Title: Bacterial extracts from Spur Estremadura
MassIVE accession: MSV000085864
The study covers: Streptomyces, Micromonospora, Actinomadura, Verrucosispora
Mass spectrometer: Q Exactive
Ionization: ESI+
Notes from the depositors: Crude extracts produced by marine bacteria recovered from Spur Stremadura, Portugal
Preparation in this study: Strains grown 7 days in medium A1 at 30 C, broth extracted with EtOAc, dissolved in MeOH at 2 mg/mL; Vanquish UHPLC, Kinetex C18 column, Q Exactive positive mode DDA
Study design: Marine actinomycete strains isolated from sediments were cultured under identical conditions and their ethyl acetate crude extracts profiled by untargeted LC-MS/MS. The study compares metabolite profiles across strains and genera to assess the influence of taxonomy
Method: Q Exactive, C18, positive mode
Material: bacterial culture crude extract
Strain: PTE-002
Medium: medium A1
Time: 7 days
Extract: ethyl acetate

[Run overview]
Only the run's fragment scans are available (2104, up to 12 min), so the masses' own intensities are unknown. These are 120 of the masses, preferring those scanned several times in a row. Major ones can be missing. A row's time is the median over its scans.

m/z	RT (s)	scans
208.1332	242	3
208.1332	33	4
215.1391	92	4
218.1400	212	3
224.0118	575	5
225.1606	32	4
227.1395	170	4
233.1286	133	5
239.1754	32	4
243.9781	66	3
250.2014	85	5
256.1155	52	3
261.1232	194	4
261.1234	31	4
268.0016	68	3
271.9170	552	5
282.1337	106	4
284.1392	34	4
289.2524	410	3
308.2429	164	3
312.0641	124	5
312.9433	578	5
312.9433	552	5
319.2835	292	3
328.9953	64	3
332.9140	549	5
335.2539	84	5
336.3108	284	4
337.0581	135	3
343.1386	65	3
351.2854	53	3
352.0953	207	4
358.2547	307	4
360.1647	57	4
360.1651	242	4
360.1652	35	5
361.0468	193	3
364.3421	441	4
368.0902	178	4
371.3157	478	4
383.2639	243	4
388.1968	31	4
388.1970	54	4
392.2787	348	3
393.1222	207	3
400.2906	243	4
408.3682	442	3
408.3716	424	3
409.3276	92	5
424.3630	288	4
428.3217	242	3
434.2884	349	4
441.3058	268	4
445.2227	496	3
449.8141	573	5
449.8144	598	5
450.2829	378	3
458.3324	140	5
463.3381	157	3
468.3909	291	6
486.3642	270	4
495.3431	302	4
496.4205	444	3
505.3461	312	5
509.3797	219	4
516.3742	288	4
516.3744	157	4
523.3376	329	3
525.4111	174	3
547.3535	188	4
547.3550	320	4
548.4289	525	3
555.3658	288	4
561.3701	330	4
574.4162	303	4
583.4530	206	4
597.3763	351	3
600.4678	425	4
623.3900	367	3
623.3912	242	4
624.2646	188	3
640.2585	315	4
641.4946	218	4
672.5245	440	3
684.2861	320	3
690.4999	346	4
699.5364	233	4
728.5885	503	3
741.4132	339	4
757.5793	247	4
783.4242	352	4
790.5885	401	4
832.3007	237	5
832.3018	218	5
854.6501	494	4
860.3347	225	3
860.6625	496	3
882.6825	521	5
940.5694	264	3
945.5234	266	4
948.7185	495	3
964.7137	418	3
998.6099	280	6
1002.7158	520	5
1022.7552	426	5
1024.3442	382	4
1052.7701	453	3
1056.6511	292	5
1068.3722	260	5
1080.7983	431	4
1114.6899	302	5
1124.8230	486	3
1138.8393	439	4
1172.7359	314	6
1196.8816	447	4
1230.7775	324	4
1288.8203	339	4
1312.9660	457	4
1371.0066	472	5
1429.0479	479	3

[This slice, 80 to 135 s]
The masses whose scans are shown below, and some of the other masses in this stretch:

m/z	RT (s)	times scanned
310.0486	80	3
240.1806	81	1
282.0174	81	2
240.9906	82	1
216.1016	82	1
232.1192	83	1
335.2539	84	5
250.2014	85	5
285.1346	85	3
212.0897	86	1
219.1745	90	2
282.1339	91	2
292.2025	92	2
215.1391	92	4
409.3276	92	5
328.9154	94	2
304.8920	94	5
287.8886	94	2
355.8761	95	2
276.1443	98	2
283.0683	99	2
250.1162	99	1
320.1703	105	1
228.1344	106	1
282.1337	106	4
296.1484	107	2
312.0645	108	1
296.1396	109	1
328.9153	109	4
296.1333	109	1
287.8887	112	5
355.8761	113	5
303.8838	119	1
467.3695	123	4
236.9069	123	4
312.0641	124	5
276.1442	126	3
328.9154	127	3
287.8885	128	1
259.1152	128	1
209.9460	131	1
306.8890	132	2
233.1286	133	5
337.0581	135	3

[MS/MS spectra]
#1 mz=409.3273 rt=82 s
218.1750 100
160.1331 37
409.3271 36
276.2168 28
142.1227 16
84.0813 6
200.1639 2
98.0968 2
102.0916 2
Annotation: C20H45N2O6+; most likely C20H44N2O6 as [M+H]+. No structure assigned.
Annotated peaks: m/z 84.0813 C5H10N+ | m/z 142.1227 C8H16NO+ | m/z 160.1331 C8H18NO2+ | m/z 218.1750 C11H24NO3+ | m/z 276.2168 C14H30NO4+ | m/z 409.3271 C20H45N2O6+ precursor
Possible structures for C20H44N2O6 [M+H]+ (probability): CC(O)COC(C)CN(CCN(CC(C)O)CC(C)OCC(C)O)CC(C)O (in silico) (0.10) | other (0.90)

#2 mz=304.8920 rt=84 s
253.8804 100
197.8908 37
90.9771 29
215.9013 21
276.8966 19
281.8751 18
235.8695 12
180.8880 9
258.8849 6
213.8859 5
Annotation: Likely inorganic or metal-containing ion.

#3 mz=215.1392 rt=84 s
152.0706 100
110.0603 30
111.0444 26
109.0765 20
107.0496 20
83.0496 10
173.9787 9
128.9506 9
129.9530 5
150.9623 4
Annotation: The ion is C10H19N2O3+.
Annotated peaks: m/z 83.0496 C5H7O+ | m/z 107.0496 C7H7O+ | m/z 109.0765 C6H9N2+ | m/z 110.0603 C6H8NO+ | m/z 111.0444 C6H7O2+ | m/z 152.0706 C8H10NO2+

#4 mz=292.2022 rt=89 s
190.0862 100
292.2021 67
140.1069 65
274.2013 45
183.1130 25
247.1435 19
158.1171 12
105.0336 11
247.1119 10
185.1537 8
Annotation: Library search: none. Formula: undetermined. Mass differences fit C2H7N to 247.1435.

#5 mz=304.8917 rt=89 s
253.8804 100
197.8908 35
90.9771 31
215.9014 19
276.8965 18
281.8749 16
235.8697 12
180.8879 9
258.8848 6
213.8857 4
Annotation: Likely inorganic or metal-containing ion.

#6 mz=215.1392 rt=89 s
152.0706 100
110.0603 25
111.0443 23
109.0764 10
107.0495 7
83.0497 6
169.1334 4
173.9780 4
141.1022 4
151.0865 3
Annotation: The ion is C10H19N2O3+.
Annotated peaks: m/z 83.0497 C5H7O+ | m/z 107.0495 C7H7O+ | m/z 109.0764 C6H9N2+ | m/z 110.0603 C6H8NO+ | m/z 111.0443 C6H7O2+ | m/z 152.0706 C8H10NO2+ | m/z 169.1334 C9H17N2O+

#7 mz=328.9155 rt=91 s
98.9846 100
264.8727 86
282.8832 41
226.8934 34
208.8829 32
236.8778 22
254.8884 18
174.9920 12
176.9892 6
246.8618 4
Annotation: Likely inorganic or metal-containing ion.

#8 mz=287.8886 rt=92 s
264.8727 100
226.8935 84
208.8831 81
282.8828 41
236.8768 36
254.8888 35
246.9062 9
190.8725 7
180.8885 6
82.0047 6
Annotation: Likely inorganic or metal-containing ion.

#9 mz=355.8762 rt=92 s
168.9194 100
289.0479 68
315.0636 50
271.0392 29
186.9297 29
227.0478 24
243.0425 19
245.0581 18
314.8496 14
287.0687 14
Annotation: Likely inorganic or metal-containing ion. This scan alone may not settle the call.

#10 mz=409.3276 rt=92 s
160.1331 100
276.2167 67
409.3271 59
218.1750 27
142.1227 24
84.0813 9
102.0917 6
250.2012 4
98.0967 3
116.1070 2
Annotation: C20H45N2O6+; most likely C20H44N2O6 as [M+H]+. No structure assigned. This scan alone may not settle the call.
Annotated peaks: m/z 84.0813 C5H10N+ | m/z 102.0917 C5H12NO+ | m/z 142.1227 C8H16NO+ | m/z 160.1331 C8H18NO2+ | m/z 218.1750 C11H24NO3+ | m/z 276.2167 C14H30NO4+ | m/z 409.3271 C20H45N2O6+ precursor

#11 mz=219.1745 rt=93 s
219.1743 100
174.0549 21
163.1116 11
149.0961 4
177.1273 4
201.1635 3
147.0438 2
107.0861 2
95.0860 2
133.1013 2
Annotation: C15H23O+; most likely C15H22O as [M+H]+. No structure assigned.

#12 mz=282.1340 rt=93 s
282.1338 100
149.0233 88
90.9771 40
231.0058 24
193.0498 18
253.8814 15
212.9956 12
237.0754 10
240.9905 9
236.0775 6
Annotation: Probably not a sample metabolite as such: calcium adduct ion, CaC8H24N3O5+.

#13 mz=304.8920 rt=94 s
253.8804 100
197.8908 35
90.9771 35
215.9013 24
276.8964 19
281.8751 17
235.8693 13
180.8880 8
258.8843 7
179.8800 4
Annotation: Likely inorganic or metal-containing ion.

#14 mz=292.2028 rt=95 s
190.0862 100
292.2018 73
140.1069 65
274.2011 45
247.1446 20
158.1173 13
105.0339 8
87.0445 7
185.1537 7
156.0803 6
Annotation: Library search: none. Formula: undetermined. Mass differences fit C2H7N to 247.1446. Small ions: 156.0803 C11H10N+, 87.0445 C4H7O2+.

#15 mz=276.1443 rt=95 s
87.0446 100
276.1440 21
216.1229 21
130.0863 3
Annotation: [M+H]+ of C12H21NO6, probably 2-[bis(2-acetyloxyethyl)amino]ethyl acetate, CC(=O)OCCN(CCOC(C)=O)CCOC(C)=O. Likely class: Carboxylic acids and derivatives.
Annotated peaks: m/z 87.0446 C4H7O2+ from *CCOC(C)=O | m/z 216.1229 C10H18NO4+ from *CCN(CCOC(C)=O)CCOC(C)=O | m/z 276.1440 C12H22NO6+ precursor
Possible structures for C12H21NO6 [M+H]+ (probability): 2-[bis(2-acetyloxyethyl)amino]ethyl acetate, CC(=O)OCCN(CCOC(C)=O)CCOC(C)=O (0.76) | other (0.24)

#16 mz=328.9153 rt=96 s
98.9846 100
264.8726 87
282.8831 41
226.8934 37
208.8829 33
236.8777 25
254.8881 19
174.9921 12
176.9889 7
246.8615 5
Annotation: Likely inorganic or metal-containing ion.

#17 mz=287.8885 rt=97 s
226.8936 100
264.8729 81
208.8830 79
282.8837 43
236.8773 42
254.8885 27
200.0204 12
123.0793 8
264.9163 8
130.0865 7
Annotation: Likely inorganic or metal-containing ion.

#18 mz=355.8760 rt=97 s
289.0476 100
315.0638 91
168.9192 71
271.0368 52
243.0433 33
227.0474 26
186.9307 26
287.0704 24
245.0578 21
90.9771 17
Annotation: Likely inorganic or metal-containing ion. This scan alone may not settle the call.

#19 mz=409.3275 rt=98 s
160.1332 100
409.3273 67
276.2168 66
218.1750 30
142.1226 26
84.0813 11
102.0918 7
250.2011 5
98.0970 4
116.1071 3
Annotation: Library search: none. Formula candidates: C20H45N2O6+ 0.33. Small ions: 160.1332 C8H18NO2+, 142.1226 C8H16NO+, 102.0918 C5H12NO+, 84.0813 C5H10N+.

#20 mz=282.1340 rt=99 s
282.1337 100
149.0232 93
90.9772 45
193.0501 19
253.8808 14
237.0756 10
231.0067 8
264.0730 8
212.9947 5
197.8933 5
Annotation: Best ion formula, uncertain: C14H20NO5+.
Annotated peaks: m/z 149.0232 C8H5O3+ | m/z 193.0501 C10H9O4+ | m/z 237.0756 C12H13O5+ | m/z 282.1337 C14H20NO5+ precursor

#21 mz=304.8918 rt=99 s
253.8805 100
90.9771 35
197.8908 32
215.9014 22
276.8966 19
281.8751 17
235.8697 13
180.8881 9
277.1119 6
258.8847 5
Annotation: Likely inorganic or metal-containing ion.

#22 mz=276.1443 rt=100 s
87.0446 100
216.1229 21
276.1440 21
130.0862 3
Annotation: [M+H]+ of C12H21NO6, probably 2-[bis(2-acetyloxyethyl)amino]ethyl acetate, CC(=O)OCCN(CCOC(C)=O)CCOC(C)=O. Likely class: Carboxylic acids and derivatives.
Annotated peaks: m/z 87.0446 C4H7O2+ from *CCOC(C)=O | m/z 216.1229 C10H18NO4+ from *CCN(CCOC(C)=O)CCOC(C)=O | m/z 276.1440 C12H22NO6+ precursor
Possible structures for C12H21NO6 [M+H]+ (probability): 2-[bis(2-acetyloxyethyl)amino]ethyl acetate, CC(=O)OCCN(CCOC(C)=O)CCOC(C)=O (0.76) | other (0.24)

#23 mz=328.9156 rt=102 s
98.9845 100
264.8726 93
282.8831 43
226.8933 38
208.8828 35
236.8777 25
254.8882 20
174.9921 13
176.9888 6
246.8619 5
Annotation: Likely inorganic or metal-containing ion.

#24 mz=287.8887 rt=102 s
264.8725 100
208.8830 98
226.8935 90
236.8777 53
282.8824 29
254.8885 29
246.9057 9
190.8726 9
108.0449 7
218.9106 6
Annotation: Likely inorganic or metal-containing ion.

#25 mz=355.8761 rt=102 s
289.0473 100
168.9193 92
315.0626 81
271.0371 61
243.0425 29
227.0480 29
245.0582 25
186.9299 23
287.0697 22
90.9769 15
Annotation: Likely inorganic or metal-containing ion. This scan alone may not settle the call.

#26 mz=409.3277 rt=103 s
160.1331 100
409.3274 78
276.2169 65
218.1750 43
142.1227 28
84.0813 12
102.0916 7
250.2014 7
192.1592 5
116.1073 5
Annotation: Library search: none. Formula candidates: C20H45N2O6+ 0.08. Small ions: 142.1227 C8H16NO+, 102.0916 C5H12NO+, 84.0813 C5H10N+.

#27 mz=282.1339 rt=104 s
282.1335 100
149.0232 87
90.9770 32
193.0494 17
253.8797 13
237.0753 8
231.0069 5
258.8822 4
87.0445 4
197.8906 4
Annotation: Best ion formula, uncertain: C14H20NO5+.
Annotated peaks: m/z 87.0445 C4H7O2+ | m/z 149.0232 C8H5O3+ | m/z 193.0494 C10H9O4+ | m/z 237.0753 C12H13O5+ | m/z 282.1335 C14H20NO5+ precursor

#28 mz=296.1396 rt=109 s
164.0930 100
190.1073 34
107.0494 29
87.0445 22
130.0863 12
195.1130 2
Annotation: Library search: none. Formula: undetermined. Small ions: 130.0863 C6H12NO2+, 107.0494 C7H7O+, 87.0445 C4H7O2+.

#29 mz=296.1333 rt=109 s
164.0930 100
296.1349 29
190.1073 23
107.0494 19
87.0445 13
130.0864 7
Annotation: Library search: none. Formula: undetermined. Small ions: 130.0864 C6H12NO2+, 107.0494 C7H7O+, 87.0445 C4H7O2+.

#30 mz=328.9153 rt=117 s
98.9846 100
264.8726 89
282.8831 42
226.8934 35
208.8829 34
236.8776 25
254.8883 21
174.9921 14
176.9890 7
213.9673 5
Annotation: Likely inorganic or metal-containing ion.

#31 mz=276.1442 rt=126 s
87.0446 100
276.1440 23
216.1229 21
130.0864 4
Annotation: [M+H]+ of C12H21NO6, probably 2-[bis(2-acetyloxyethyl)amino]ethyl acetate, CC(=O)OCCN(CCOC(C)=O)CCOC(C)=O. Likely class: Carboxylic acids and derivatives.
Annotated peaks: m/z 87.0446 C4H7O2+ from *CCOC(C)=O | m/z 216.1229 C10H18NO4+ from *CCN(CCOC(C)=O)CCOC(C)=O | m/z 276.1440 C12H22NO6+ precursor
Possible structures for C12H21NO6 [M+H]+ (probability): 2-[bis(2-acetyloxyethyl)amino]ethyl acetate, CC(=O)OCCN(CCOC(C)=O)CCOC(C)=O (0.76) | other (0.24)

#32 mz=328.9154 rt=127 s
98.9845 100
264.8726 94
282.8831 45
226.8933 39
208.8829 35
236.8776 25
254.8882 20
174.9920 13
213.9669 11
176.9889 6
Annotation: Likely inorganic or metal-containing ion.

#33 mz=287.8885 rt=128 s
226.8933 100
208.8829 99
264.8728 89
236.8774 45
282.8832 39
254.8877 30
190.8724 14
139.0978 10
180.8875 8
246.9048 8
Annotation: Likely inorganic or metal-containing ion.

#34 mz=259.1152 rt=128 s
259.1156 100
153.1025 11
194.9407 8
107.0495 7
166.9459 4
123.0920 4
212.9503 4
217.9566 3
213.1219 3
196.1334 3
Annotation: The ion is C10H20NaO6+. This ion alone may not settle the call.

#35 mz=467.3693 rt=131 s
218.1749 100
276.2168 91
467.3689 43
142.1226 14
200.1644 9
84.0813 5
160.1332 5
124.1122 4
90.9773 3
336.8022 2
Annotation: Best ion formula, uncertain: C23H51N2O7+.
Annotated peaks: m/z 84.0813 C5H10N+ | m/z 124.1122 C8H14N+ | m/z 142.1226 C8H16NO+ | m/z 160.1332 C8H18NO2+ | m/z 200.1644 C11H22NO2+ | m/z 218.1749 C11H24NO3+ | m/z 276.2168 C14H30NO4+ | m/z 467.3689 C23H51N2O7+ precursor

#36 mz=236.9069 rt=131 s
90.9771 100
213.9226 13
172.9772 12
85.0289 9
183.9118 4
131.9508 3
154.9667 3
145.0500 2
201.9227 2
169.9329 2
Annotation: Likely inorganic or metal-containing ion.

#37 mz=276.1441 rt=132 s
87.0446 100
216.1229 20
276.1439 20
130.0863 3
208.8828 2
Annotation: [M+H]+ of C12H21NO6, probably 2-[bis(2-acetyloxyethyl)amino]ethyl acetate, CC(=O)OCCN(CCOC(C)=O)CCOC(C)=O. Likely class: Carboxylic acids and derivatives.
Annotated peaks: m/z 87.0446 C4H7O2+ from *CCOC(C)=O | m/z 216.1229 C10H18NO4+ from *CCN(CCOC(C)=O)CCOC(C)=O | m/z 276.1439 C12H22NO6+ precursor
Possible structures for C12H21NO6 [M+H]+ (probability): 2-[bis(2-acetyloxyethyl)amino]ethyl acetate, CC(=O)OCCN(CCOC(C)=O)CCOC(C)=O (0.76) | other (0.24)

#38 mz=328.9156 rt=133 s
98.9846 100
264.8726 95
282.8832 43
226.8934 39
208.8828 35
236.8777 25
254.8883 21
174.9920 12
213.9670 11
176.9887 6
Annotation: Likely inorganic or metal-containing ion.

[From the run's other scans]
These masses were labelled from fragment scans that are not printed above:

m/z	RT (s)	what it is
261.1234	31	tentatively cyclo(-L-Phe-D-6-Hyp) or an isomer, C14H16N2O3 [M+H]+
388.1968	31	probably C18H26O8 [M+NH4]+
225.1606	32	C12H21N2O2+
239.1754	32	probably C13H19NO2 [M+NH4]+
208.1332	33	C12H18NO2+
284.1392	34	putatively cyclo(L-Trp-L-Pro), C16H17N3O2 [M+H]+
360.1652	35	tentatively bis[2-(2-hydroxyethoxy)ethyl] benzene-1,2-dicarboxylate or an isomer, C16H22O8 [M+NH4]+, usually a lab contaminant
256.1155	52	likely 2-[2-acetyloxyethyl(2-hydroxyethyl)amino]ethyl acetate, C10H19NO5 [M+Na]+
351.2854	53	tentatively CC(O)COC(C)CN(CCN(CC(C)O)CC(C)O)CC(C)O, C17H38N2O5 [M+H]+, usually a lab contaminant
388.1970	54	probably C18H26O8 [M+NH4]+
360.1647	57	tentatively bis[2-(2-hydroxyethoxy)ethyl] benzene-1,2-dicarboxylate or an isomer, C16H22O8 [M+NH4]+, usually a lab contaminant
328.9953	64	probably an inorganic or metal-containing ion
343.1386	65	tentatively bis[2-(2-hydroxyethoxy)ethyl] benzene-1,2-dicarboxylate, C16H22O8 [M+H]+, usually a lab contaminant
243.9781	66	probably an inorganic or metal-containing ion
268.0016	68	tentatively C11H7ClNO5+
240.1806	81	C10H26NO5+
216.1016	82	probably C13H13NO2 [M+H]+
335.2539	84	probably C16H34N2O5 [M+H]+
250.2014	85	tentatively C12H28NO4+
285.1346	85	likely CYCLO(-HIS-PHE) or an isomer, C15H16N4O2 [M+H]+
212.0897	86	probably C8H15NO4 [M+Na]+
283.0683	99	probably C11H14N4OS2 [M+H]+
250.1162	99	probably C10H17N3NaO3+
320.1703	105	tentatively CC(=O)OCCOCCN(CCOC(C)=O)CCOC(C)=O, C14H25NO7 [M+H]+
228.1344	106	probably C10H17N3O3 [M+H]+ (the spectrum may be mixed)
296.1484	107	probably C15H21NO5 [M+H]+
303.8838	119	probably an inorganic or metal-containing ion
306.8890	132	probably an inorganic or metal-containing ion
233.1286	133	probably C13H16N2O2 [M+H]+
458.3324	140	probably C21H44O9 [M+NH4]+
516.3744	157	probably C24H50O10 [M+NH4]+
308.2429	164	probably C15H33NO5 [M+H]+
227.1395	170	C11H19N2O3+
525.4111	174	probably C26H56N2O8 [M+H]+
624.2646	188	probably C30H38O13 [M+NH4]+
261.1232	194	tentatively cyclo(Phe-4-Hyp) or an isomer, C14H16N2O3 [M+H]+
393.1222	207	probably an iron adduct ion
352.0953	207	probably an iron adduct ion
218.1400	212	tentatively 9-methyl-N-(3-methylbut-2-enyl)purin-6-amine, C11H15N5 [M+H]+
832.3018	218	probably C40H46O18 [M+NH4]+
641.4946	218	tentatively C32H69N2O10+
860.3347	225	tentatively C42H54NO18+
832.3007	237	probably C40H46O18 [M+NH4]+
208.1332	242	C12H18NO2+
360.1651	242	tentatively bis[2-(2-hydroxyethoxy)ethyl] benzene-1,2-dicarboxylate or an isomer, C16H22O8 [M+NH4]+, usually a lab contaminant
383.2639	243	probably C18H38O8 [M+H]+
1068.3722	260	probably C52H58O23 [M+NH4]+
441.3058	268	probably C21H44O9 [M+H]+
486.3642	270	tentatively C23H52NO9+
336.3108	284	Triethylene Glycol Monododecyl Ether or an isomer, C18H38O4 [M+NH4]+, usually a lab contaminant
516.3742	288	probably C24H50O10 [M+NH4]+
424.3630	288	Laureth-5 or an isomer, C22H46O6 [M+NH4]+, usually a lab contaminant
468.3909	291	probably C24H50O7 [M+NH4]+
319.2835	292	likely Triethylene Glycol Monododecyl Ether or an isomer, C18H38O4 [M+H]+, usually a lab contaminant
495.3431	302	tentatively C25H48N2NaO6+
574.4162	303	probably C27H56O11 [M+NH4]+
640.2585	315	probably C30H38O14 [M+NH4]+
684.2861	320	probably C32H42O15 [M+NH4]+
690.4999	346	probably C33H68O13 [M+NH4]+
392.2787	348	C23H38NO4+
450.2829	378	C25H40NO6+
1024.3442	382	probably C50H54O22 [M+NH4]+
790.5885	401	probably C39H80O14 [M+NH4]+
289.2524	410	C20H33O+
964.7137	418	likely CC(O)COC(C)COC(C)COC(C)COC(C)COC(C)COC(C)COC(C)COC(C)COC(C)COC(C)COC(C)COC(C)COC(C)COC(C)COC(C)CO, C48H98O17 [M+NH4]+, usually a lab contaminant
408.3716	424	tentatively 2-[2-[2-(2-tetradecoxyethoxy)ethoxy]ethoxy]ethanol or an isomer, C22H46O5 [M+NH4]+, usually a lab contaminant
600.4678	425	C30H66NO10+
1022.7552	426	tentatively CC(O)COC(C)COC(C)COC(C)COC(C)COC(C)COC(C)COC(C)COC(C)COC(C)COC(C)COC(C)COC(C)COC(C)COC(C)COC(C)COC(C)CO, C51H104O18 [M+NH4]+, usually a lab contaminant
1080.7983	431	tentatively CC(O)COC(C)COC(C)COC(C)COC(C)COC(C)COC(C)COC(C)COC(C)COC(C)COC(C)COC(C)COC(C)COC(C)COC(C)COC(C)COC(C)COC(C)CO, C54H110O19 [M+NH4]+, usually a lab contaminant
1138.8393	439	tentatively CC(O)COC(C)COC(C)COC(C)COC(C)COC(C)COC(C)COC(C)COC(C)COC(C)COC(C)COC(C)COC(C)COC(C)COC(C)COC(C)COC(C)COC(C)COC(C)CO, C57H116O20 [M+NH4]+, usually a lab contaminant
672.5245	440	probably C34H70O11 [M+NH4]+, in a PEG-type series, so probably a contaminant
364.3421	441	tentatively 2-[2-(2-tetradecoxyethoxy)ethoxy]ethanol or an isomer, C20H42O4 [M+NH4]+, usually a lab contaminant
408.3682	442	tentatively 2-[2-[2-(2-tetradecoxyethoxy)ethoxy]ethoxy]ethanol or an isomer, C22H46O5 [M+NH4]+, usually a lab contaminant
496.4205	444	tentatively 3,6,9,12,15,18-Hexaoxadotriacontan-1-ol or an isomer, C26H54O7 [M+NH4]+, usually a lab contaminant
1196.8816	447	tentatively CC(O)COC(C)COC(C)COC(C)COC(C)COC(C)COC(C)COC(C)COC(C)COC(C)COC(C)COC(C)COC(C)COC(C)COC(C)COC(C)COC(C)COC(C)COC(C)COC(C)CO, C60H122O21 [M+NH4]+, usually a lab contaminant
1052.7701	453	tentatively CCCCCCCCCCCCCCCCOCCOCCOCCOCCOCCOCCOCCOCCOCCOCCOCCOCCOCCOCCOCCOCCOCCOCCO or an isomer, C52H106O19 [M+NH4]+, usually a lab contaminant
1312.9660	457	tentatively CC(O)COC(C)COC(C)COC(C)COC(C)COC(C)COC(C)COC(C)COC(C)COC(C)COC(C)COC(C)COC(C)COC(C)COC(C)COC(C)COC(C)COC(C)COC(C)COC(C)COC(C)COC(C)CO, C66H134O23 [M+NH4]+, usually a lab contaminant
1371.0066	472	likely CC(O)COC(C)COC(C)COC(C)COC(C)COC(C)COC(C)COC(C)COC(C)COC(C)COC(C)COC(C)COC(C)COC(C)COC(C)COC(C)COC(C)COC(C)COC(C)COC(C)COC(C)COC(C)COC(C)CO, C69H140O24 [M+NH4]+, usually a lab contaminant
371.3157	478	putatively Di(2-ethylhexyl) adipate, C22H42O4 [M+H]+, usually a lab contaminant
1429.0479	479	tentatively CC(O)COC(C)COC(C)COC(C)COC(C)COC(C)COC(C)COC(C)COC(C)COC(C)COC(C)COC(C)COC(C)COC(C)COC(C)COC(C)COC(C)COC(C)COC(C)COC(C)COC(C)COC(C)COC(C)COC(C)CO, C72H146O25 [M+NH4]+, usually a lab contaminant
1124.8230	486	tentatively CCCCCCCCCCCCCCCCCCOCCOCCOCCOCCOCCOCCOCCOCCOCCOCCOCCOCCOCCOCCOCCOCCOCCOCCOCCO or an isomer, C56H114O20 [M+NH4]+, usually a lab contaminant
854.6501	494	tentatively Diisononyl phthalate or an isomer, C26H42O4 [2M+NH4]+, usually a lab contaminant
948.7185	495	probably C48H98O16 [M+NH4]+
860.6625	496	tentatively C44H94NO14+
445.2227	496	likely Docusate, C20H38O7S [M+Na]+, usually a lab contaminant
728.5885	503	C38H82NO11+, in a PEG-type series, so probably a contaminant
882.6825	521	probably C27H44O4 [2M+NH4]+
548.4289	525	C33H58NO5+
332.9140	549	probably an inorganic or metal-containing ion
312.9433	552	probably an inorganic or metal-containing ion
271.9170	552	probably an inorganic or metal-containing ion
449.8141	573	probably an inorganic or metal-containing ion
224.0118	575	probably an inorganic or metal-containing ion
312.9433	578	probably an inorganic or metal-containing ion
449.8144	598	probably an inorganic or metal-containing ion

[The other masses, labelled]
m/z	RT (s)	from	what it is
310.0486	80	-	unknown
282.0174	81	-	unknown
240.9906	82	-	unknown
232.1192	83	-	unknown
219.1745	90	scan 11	probably C15H22O [M+H]+
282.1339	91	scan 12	probably a calcium adduct ion
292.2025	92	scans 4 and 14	unknown
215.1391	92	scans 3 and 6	C10H19N2O3+
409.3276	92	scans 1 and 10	probably C20H44N2O6 [M+H]+
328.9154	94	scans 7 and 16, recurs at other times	probably an inorganic or metal-containing ion (perhaps background, or a peak's tail)
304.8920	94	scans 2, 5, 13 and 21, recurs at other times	probably an inorganic or metal-containing ion (perhaps background, or a peak's tail)
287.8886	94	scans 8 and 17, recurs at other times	probably an inorganic or metal-containing ion (perhaps background, or a peak's tail)
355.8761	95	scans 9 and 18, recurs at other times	probably an inorganic or metal-containing ion (perhaps background, or a peak's tail)
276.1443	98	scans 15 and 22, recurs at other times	likely 2-[bis(2-acetyloxyethyl)amino]ethyl acetate, C12H21NO6 [M+H]+, usually a lab contaminant (perhaps background, or a peak's tail)
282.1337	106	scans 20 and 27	tentatively C14H20NO5+
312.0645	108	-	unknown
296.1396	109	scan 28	unknown
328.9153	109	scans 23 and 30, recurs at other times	probably an inorganic or metal-containing ion (perhaps background, or a peak's tail)
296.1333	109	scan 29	unknown
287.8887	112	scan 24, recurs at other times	probably an inorganic or metal-containing ion (perhaps background, or a peak's tail)
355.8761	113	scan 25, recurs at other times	probably an inorganic or metal-containing ion (perhaps background, or a peak's tail)
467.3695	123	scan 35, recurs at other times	tentatively C23H51N2O7+ (perhaps background, or a peak's tail)
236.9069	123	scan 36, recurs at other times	probably an inorganic or metal-containing ion (perhaps background, or a peak's tail)
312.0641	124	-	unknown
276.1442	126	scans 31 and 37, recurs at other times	likely 2-[bis(2-acetyloxyethyl)amino]ethyl acetate, C12H21NO6 [M+H]+, usually a lab contaminant (perhaps background, or a peak's tail)
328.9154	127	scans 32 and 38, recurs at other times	probably an inorganic or metal-containing ion (perhaps background, or a peak's tail)
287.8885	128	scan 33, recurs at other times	probably an inorganic or metal-containing ion (perhaps background, or a peak's tail)
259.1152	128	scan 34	probably C10H20NaO6+
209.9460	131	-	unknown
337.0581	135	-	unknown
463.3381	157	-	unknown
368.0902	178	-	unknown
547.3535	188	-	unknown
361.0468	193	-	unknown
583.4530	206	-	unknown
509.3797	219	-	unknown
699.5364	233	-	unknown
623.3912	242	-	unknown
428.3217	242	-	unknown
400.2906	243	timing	probably [M+NH4]+ of the molecule that gives 383.2639 (C18H38O8)
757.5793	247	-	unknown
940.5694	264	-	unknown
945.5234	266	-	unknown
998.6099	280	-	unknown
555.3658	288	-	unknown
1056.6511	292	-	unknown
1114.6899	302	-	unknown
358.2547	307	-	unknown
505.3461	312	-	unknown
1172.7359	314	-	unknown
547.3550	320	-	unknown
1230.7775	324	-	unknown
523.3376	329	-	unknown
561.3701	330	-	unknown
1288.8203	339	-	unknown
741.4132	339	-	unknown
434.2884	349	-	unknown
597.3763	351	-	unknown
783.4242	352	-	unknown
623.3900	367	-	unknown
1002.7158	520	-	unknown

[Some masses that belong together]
- At 243 s, 2 masses probably come from one molecule, C18H38O8: 383.2639 [M+H]+ and 400.2906 [M+NH4]+.